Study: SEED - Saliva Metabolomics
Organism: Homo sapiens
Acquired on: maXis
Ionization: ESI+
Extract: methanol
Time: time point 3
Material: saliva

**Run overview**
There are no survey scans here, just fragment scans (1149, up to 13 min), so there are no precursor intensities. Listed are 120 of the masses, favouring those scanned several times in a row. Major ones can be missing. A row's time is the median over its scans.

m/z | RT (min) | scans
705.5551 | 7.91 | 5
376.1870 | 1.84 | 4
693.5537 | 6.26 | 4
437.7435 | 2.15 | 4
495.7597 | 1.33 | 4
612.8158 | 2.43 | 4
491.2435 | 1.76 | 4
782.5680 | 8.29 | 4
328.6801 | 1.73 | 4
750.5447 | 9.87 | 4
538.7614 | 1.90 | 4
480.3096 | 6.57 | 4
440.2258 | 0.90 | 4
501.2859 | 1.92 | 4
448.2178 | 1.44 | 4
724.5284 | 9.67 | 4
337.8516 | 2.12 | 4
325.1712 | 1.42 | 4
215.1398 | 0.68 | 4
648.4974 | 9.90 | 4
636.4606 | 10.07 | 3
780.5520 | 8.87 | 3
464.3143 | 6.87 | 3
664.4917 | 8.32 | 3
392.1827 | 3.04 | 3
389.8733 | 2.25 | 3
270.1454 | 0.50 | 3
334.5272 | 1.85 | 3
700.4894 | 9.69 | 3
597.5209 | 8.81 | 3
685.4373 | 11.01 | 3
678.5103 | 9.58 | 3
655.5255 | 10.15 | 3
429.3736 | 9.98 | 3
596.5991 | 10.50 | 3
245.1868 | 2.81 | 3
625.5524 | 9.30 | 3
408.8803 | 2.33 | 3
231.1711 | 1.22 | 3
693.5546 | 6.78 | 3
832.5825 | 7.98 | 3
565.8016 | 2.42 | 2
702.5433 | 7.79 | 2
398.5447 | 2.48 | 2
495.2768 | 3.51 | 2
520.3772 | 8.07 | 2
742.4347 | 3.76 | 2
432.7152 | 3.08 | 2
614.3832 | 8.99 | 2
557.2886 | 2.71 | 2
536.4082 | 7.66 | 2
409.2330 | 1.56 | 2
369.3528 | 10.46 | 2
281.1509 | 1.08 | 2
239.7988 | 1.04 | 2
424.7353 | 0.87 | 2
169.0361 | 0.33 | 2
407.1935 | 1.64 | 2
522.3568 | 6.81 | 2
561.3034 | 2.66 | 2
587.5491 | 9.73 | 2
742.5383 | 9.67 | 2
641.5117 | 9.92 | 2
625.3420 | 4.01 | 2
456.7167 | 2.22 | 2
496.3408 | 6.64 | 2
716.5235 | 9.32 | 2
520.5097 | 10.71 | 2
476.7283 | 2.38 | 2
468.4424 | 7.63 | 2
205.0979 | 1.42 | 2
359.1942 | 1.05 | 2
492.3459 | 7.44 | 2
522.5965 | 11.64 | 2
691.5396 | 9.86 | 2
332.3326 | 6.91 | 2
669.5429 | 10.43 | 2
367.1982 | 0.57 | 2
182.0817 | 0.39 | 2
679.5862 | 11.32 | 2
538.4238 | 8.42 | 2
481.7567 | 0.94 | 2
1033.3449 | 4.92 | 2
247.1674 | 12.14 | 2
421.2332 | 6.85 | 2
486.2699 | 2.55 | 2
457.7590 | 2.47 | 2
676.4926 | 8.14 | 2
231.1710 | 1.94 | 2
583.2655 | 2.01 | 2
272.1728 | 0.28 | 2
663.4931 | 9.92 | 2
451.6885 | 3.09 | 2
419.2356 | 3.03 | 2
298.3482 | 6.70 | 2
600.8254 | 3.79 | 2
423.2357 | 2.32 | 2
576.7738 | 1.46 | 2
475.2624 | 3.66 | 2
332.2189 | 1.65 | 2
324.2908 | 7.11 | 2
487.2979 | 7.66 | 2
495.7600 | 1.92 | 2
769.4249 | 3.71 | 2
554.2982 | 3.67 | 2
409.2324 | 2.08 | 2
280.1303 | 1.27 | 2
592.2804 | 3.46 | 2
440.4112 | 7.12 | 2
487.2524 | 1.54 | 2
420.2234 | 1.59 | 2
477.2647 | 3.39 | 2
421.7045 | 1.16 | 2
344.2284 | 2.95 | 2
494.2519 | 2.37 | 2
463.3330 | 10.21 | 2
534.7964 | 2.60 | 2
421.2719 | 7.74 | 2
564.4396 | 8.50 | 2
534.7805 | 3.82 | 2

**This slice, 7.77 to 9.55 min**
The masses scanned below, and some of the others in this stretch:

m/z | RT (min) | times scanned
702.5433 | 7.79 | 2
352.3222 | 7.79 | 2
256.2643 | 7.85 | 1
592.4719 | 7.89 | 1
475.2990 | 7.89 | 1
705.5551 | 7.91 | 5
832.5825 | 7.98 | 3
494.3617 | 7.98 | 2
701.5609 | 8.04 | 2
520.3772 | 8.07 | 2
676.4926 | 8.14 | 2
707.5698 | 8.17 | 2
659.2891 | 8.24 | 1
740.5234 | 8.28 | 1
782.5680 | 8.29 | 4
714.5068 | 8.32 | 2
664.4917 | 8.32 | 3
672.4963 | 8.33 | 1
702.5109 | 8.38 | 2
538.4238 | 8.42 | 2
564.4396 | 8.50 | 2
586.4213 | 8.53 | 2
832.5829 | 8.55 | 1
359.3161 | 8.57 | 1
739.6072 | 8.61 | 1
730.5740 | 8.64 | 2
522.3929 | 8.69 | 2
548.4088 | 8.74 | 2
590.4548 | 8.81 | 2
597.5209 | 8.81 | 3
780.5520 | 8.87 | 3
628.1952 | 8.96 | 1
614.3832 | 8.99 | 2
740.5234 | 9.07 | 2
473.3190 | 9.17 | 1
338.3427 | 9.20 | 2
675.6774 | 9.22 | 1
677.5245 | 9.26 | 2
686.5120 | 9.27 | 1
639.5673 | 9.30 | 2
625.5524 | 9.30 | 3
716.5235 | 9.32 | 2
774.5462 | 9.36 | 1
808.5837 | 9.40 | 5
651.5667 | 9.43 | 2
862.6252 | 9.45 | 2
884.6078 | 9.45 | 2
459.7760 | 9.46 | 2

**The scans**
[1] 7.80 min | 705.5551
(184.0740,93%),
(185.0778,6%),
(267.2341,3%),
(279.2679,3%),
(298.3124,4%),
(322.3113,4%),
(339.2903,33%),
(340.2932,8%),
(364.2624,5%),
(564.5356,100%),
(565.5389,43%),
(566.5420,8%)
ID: Ion formula C38H78N2O7P+; adduct and structure open. Estimated probability 0.96.
Peaks: m/z 184.0740 C5H15NO4P+; m/z 339.2903 C21H39O3+; m/z 364.2624 C18H39NO4P+; m/z 564.5356 C36H70NO3+ (C2H8NO4P lost)

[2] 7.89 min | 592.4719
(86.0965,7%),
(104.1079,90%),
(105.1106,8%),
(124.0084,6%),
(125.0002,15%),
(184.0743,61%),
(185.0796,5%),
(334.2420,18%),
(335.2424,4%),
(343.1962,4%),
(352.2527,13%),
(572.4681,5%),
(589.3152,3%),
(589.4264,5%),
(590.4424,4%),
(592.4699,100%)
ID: Low-mass fragments fit 104.1079 C5H14NO+, 86.0965 C5H12N+. Commonly read as 104.1079 (choline), though other structures fit. No formula scored well. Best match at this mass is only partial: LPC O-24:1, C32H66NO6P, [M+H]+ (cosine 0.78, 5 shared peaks).

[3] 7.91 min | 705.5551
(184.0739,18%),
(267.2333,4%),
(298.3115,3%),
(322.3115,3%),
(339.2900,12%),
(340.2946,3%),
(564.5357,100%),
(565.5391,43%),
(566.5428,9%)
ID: Ion formula C38H78N2O7P+; adduct and structure open. Estimated probability 0.96.
Peaks: m/z 184.0739 C5H15NO4P+; m/z 339.2900 C21H39O3+; m/z 564.5357 C36H70NO3+ (C2H8NO4P lost)

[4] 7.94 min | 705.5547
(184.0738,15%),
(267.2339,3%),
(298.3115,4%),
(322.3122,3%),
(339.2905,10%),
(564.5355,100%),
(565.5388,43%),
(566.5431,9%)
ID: Ion formula C38H78N2O7P+; adduct and structure open. Estimated probability 0.96.
Peaks: m/z 184.0738 C5H15NO4P+; m/z 339.2905 C21H39O3+; m/z 564.5355 C36H70NO3+ (C2H8NO4P lost)

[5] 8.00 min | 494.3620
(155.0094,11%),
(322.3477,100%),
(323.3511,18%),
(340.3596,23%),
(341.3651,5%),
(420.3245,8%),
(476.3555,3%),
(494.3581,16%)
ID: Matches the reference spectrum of LPE O-20:1: C25H52NO6P, ion [M+H]+. Compound class: ether lysophosphatidylethanolamine.
Peaks: m/z 322.3477 C22H44N+ (C3H9O6P lost); m/z 340.3596 C22H46NO+ (C3H7O5P lost); m/z 420.3245 C22H47NO4P+ (C3H6O2 lost); m/z 494.3581 C25H53NO6P+ precursor

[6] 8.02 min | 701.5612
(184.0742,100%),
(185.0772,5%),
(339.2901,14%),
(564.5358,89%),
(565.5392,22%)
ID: Level 3: SM 34:2;O2 | C39H77N2O6P | [M+H]+.
Peaks: m/z 184.0742 C5H15NO4P+; m/z 339.2901 C21H39O3+; m/z 564.5358 C36H70NO3+ (C3H8NO3P lost)

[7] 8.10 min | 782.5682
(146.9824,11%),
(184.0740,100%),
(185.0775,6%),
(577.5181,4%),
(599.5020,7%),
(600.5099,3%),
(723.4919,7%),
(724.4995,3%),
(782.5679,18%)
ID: Ion formula C42H82NNaO8P+; adduct and structure open. Estimated probability 0.97. Likely class: Glycerophospholipids.
Peaks: m/z 146.9824 C2H5NaO4P+; m/z 577.5181 C35H70NaO4+; m/z 599.5020 C37H68NaO4+ (C5H14NO4P lost); m/z 782.5679 C42H82NNaO8P+ precursor

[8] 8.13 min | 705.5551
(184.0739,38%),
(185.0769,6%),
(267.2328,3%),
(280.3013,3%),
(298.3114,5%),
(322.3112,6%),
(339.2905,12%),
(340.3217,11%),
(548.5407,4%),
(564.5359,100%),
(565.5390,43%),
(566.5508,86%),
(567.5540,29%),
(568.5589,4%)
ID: Ion formula C38H78N2O7P+; adduct and structure open. Estimated probability 0.94.
Peaks: m/z 184.0739 C5H15NO4P+; m/z 298.3114 C19H40NO+; m/z 322.3112 C21H40NO+; m/z 339.2905 C21H39O3+; m/z 340.3217 C21H42NO2+; m/z 548.5407 C36H70NO2+ (C2H8NO5P lost); m/z 564.5359 C36H70NO3+ (C2H8NO4P lost); m/z 566.5508 C36H72NO3+ (C2H6NO4P lost)

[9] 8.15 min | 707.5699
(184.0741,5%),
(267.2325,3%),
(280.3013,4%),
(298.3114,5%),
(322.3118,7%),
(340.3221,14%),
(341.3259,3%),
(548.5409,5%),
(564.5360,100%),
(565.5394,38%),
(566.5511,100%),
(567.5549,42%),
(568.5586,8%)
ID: Lipid PE-Cer 36:0;O3 (C38H79N2O7P, [M+H]+); chains and positions are not fixed. Estimated probability 0.95.
Peaks: m/z 184.0741 C5H15NO4P+; m/z 298.3114 C19H40NO+; m/z 322.3118 C21H40NO+; m/z 340.3221 C21H42NO2+; m/z 548.5409 C36H70NO2+; m/z 564.5360 C36H70NO3+; m/z 566.5511 C36H72NO3+ (C2H8NO4P lost)

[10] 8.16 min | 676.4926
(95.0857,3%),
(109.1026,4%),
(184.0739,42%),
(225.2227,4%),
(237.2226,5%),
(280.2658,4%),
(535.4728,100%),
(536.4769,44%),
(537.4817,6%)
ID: Ion formula C36H71NO8P+; adduct and structure open. Estimated probability 1.00. Likely class: Glycerophospholipids.
Peaks: m/z 109.1026 C8H13+; m/z 184.0739 C5H15NO4P+; m/z 225.2227 C15H29O+; m/z 237.2226 C16H29O+; m/z 535.4728 C34H63O4+ (C2H8NO4P lost)

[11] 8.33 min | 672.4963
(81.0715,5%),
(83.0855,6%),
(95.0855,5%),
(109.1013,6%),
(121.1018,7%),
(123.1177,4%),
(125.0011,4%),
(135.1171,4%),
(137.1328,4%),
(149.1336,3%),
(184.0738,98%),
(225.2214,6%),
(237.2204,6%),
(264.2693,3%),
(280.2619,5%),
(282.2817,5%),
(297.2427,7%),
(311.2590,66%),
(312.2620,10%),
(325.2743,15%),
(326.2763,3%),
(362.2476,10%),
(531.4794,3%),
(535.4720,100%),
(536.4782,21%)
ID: Ion formula probably C37H71NO7P+. Estimated probability 0.76. Likely class: Glycerophospholipids.
Peaks: m/z 83.0855 C6H11+; m/z 95.0855 C7H11+; m/z 109.1013 C8H13+; m/z 121.1018 C9H13+; m/z 123.1177 C9H15+; m/z 125.0011 C2H6O4P+; m/z 135.1171 C10H15+; m/z 184.0738 C5H15NO4P+; m/z 225.2214 C15H29O+; m/z 282.2817 C18H36NO+; m/z 297.2427 C18H33O3+; m/z 311.2590 C19H35O3+; m/z 325.2743 C20H37O3+; m/z 362.2476 C18H37NO4P+; m/z 535.4720 C34H63O4+ (C3H8NO3P lost)

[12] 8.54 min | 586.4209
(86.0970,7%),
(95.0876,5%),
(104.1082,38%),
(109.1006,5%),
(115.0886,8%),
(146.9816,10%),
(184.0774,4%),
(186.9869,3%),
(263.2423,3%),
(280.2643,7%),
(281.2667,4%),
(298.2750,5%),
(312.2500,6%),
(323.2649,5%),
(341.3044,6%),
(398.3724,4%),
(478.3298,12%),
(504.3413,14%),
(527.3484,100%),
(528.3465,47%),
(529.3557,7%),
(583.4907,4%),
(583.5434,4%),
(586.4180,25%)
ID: Probably LPC O-22:1, C30H62NO6P, as [M+Na]+. Estimated probability 0.74.
Peaks: m/z 86.0970 C5H12N+; m/z 104.1082 C5H14NO+; m/z 146.9816 C2H5NaO4P+; m/z 280.2643 C18H34NO+; m/z 298.2750 C18H36NO2+; m/z 527.3484 C27H53NaO6P+ (C3H9N lost); m/z 528.3465 C26H52NNaO6P+ (C4H10 lost); m/z 586.4180 C30H62NNaO6P+ precursor

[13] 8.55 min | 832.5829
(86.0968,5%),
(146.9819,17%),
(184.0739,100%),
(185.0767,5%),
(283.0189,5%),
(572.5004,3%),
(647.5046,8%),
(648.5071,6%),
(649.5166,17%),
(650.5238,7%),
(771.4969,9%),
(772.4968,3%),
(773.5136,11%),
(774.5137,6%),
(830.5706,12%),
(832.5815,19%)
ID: Ion formula probably C46H84NNaO8P+. Estimated probability 0.61. Likely class: Glycerophospholipids.
Peaks: m/z 86.0968 C5H12N+; m/z 146.9819 C2H5NaO4P+; m/z 773.5136 C43H75NaO8P+ (C3H9N lost); m/z 832.5815 C46H84NNaO8P+ precursor

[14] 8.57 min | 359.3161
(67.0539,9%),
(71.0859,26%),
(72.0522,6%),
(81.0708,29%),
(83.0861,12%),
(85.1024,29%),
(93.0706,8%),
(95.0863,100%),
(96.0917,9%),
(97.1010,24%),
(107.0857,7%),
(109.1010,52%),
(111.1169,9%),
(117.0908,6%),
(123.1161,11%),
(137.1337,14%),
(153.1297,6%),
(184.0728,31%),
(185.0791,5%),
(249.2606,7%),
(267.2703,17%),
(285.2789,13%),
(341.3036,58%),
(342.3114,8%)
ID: Low-mass fragments fit 137.1337 C10H17+, 111.1169 C8H15+, 109.1010 C8H13+, 107.0857 C8H11+, 97.1010 C7H13+, 95.0863 C7H11+, 93.0706 C7H9+, 83.0861 C6H11+, 81.0708 C6H9+, 71.0859 C5H11+, 67.0539 C5H7+. No formula scored well. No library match.

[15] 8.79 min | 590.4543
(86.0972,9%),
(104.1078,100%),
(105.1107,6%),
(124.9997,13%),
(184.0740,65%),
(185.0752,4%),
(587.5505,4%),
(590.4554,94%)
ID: Tentatively the lipid LPC O-24:2 (C32H64NO6P, [M+H]+). Estimated probability 0.52.
Peaks: m/z 86.0972 C5H12N+; m/z 104.1078 C5H14NO+; m/z 124.9997 C2H6O4P+; m/z 184.0740 C5H15NO4P+; m/z 590.4554 C32H65NO6P+ precursor

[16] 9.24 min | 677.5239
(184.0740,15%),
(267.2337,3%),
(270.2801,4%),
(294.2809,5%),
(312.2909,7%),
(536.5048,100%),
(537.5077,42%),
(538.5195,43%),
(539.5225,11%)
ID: Ion formula C38H74KN2O5+; adduct and structure open. Estimated probability 0.91. Likely class: Carboxylic acids and derivatives. This ion alone may not settle the call.
Peaks: m/z 270.2801 C17H36NO+; m/z 294.2809 C19H36NO+; m/z 312.2909 C19H38NO2+; m/z 536.5048 C34H66NO3+ (C4H8KNO2 lost); m/z 538.5195 C34H68NO3+ (C4H6KNO2 lost)

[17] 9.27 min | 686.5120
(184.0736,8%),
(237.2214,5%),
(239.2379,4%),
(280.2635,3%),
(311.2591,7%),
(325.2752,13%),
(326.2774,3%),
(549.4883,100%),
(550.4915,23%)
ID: Tentatively the lipid PE 33:1 (C38H74NO8P, [M+H-H2O]+). Estimated probability 0.51.
Peaks: m/z 184.0736 C5H15NO4P+; m/z 237.2214 C16H29O+; m/z 239.2379 C16H31O+; m/z 311.2591 C19H35O3+; m/z 325.2752 C20H37O3+; m/z 549.4883 C35H65O4+ (C3H8NO3P lost)

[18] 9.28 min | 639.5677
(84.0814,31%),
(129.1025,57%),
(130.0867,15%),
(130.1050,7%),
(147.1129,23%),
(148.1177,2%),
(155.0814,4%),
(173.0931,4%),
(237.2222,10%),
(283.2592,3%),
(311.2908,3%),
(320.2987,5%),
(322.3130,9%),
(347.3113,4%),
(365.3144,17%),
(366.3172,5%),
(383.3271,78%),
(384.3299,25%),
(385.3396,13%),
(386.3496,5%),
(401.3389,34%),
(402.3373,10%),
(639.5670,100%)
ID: C38H75N2O5+; most likely C38H74N2O5 as [M+H]+. No structure assigned. Estimated probability 0.98. Likely class: Carboxylic acids and derivatives.
Ranked candidates for C38H74N2O5 [M+H]+: CCCCCCCCCCCCCCCC(=O)OC(CCCCCCCCCCCCC)CC(=O)NC(CCCCN)C(=O)O (in silico): 15%; CCCCCCCCCCCCCCCC(=O)NCCCCC(NC(=O)CC(O)CCCCCCCCCCCCC)C(=O)O (in silico): 5%; something else: 80%
Peaks: m/z 84.0814 C5H10N+; m/z 129.1025 C6H13N2O+; m/z 130.0867 C6H12NO2+; m/z 147.1129 C6H15N2O2+; m/z 155.0814 C7H11N2O2+; m/z 173.0931 C7H13N2O3+; m/z 237.2222 C16H29O+; m/z 322.3130 C21H40NO+; m/z 383.3271 C22H43N2O3+; m/z 401.3389 C22H45N2O4+; m/z 639.5670 C38H75N2O5+ precursor

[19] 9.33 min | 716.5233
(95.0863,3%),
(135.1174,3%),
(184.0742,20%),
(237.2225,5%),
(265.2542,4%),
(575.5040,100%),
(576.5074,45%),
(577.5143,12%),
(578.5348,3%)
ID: Ion formula C39H75NO8P+; adduct and structure open. Estimated probability 1.00. Likely class: Glycerophospholipids.
Peaks: m/z 184.0742 C5H15NO4P+; m/z 237.2225 C16H29O+; m/z 575.5040 C37H67O4+ (C2H8NO4P lost)

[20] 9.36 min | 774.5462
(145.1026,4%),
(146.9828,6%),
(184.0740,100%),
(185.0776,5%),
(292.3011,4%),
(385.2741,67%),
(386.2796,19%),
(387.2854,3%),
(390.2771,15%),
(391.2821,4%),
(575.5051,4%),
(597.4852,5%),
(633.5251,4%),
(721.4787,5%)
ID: Ion formula C45H77NO7P+; adduct and structure open. Estimated probability 0.99. Likely class: Glycerophospholipids.
Peaks: m/z 184.0740 C5H15NO4P+; m/z 292.3011 C20H38N+; m/z 390.2771 C20H41NO4P+

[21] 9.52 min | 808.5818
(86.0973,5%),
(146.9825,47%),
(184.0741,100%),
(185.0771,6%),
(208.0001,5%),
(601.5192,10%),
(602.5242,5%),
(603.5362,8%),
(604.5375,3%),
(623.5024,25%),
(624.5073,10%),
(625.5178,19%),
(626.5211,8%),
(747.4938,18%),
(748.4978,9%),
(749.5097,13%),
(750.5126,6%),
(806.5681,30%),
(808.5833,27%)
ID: Ion formula probably C44H84NNaO8P+. Estimated probability 0.52. Likely class: Glycerophospholipids.
Peaks: m/z 86.0973 C5H12N+; m/z 146.9825 C2H5NaO4P+; m/z 208.0001 C3H8NNaO6P+; m/z 749.5097 C41H75NaO8P+ (C3H9N lost); m/z 808.5833 C44H84NNaO8P+ precursor

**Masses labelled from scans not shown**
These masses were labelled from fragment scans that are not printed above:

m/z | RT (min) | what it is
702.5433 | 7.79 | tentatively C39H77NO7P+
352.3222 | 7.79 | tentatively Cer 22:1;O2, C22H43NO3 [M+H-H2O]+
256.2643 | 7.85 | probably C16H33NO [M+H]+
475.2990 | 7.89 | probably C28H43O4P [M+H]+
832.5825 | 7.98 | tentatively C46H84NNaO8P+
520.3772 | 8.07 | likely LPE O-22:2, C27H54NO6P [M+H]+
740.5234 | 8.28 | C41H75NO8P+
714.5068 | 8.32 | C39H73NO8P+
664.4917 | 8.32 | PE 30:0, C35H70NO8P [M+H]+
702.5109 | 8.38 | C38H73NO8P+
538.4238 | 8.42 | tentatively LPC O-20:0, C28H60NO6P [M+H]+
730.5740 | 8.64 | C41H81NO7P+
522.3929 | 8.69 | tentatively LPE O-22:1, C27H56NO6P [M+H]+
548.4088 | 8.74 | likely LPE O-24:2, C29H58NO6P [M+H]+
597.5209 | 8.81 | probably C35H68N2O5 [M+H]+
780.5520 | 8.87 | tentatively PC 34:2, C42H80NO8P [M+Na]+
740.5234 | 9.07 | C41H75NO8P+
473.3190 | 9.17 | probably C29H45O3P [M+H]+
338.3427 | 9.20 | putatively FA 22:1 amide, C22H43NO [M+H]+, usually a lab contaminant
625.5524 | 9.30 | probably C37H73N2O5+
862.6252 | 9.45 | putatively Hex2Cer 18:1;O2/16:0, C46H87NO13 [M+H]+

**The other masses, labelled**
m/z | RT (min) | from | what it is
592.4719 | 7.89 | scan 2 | not assigned
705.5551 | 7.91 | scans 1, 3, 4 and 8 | C38H78N2O7P+
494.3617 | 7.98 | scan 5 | putatively LPE O-20:1, C25H52NO6P [M+H]+
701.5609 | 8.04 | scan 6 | SM 34:2;O2, C39H77N2O6P [M+H]+
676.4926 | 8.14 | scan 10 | C36H71NO8P+
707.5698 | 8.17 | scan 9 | PE-Cer 36:0;O3, C38H79N2O7P [M+H]+
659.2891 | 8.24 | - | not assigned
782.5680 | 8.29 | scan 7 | C42H82NNaO8P+
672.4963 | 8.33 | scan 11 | tentatively C37H71NO7P+
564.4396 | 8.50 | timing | probably [M+H]+ of the molecule that gives 586.4213 (likely LPC O-22:1)
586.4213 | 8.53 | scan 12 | likely LPC O-22:1, C30H62NO6P [M+Na]+
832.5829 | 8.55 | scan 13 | tentatively C46H84NNaO8P+
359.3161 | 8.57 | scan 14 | not assigned
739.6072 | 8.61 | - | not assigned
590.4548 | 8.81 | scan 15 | tentatively LPC O-24:2, C32H64NO6P [M+H]+
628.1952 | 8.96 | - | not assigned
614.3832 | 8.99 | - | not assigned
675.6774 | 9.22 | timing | probably [2M+H]+ of the molecule that gives 338.3427 (putatively FA 22:1 amide), usually a lab contaminant
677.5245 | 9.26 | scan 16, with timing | probably [M+K]+ of the molecule that gives 639.5673 (C38H74N2O5)
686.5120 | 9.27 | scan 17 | tentatively PE 33:1, C38H74NO8P [M+H-H2O]+
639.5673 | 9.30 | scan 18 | probably C38H74N2O5 [M+H]+
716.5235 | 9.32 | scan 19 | C39H75NO8P+
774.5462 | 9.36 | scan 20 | C45H77NO7P+
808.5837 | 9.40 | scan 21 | tentatively C44H84NNaO8P+
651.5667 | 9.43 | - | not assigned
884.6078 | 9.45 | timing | probably [M+Na]+ of the molecule that gives 862.6252 (putatively Hex2Cer 18:1;O2/16:0)
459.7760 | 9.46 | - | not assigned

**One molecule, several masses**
- At 8.53 min, 2 masses probably come from one molecule, likely LPC O-22:1 (C30H62NO6P): 586.4213 [M+Na]+ and 564.4396 [M+H]+.
- At 9.20 min, 2 masses probably come from one molecule, putatively FA 22:1 amide (C22H43NO), usually a lab contaminant: 338.3427 [M+H]+ and 675.6774 [2M+H]+.
- At 9.30 min, 2 masses probably come from one molecule, C38H74N2O5: 639.5673 [M+H]+ and 677.5245 [M+K]+.
- At 9.45 min, 2 masses probably come from one molecule, putatively Hex2Cer 18:1;O2/16:0 (C46H87NO13): 862.6252 [M+H]+ and 884.6078 [M+Na]+.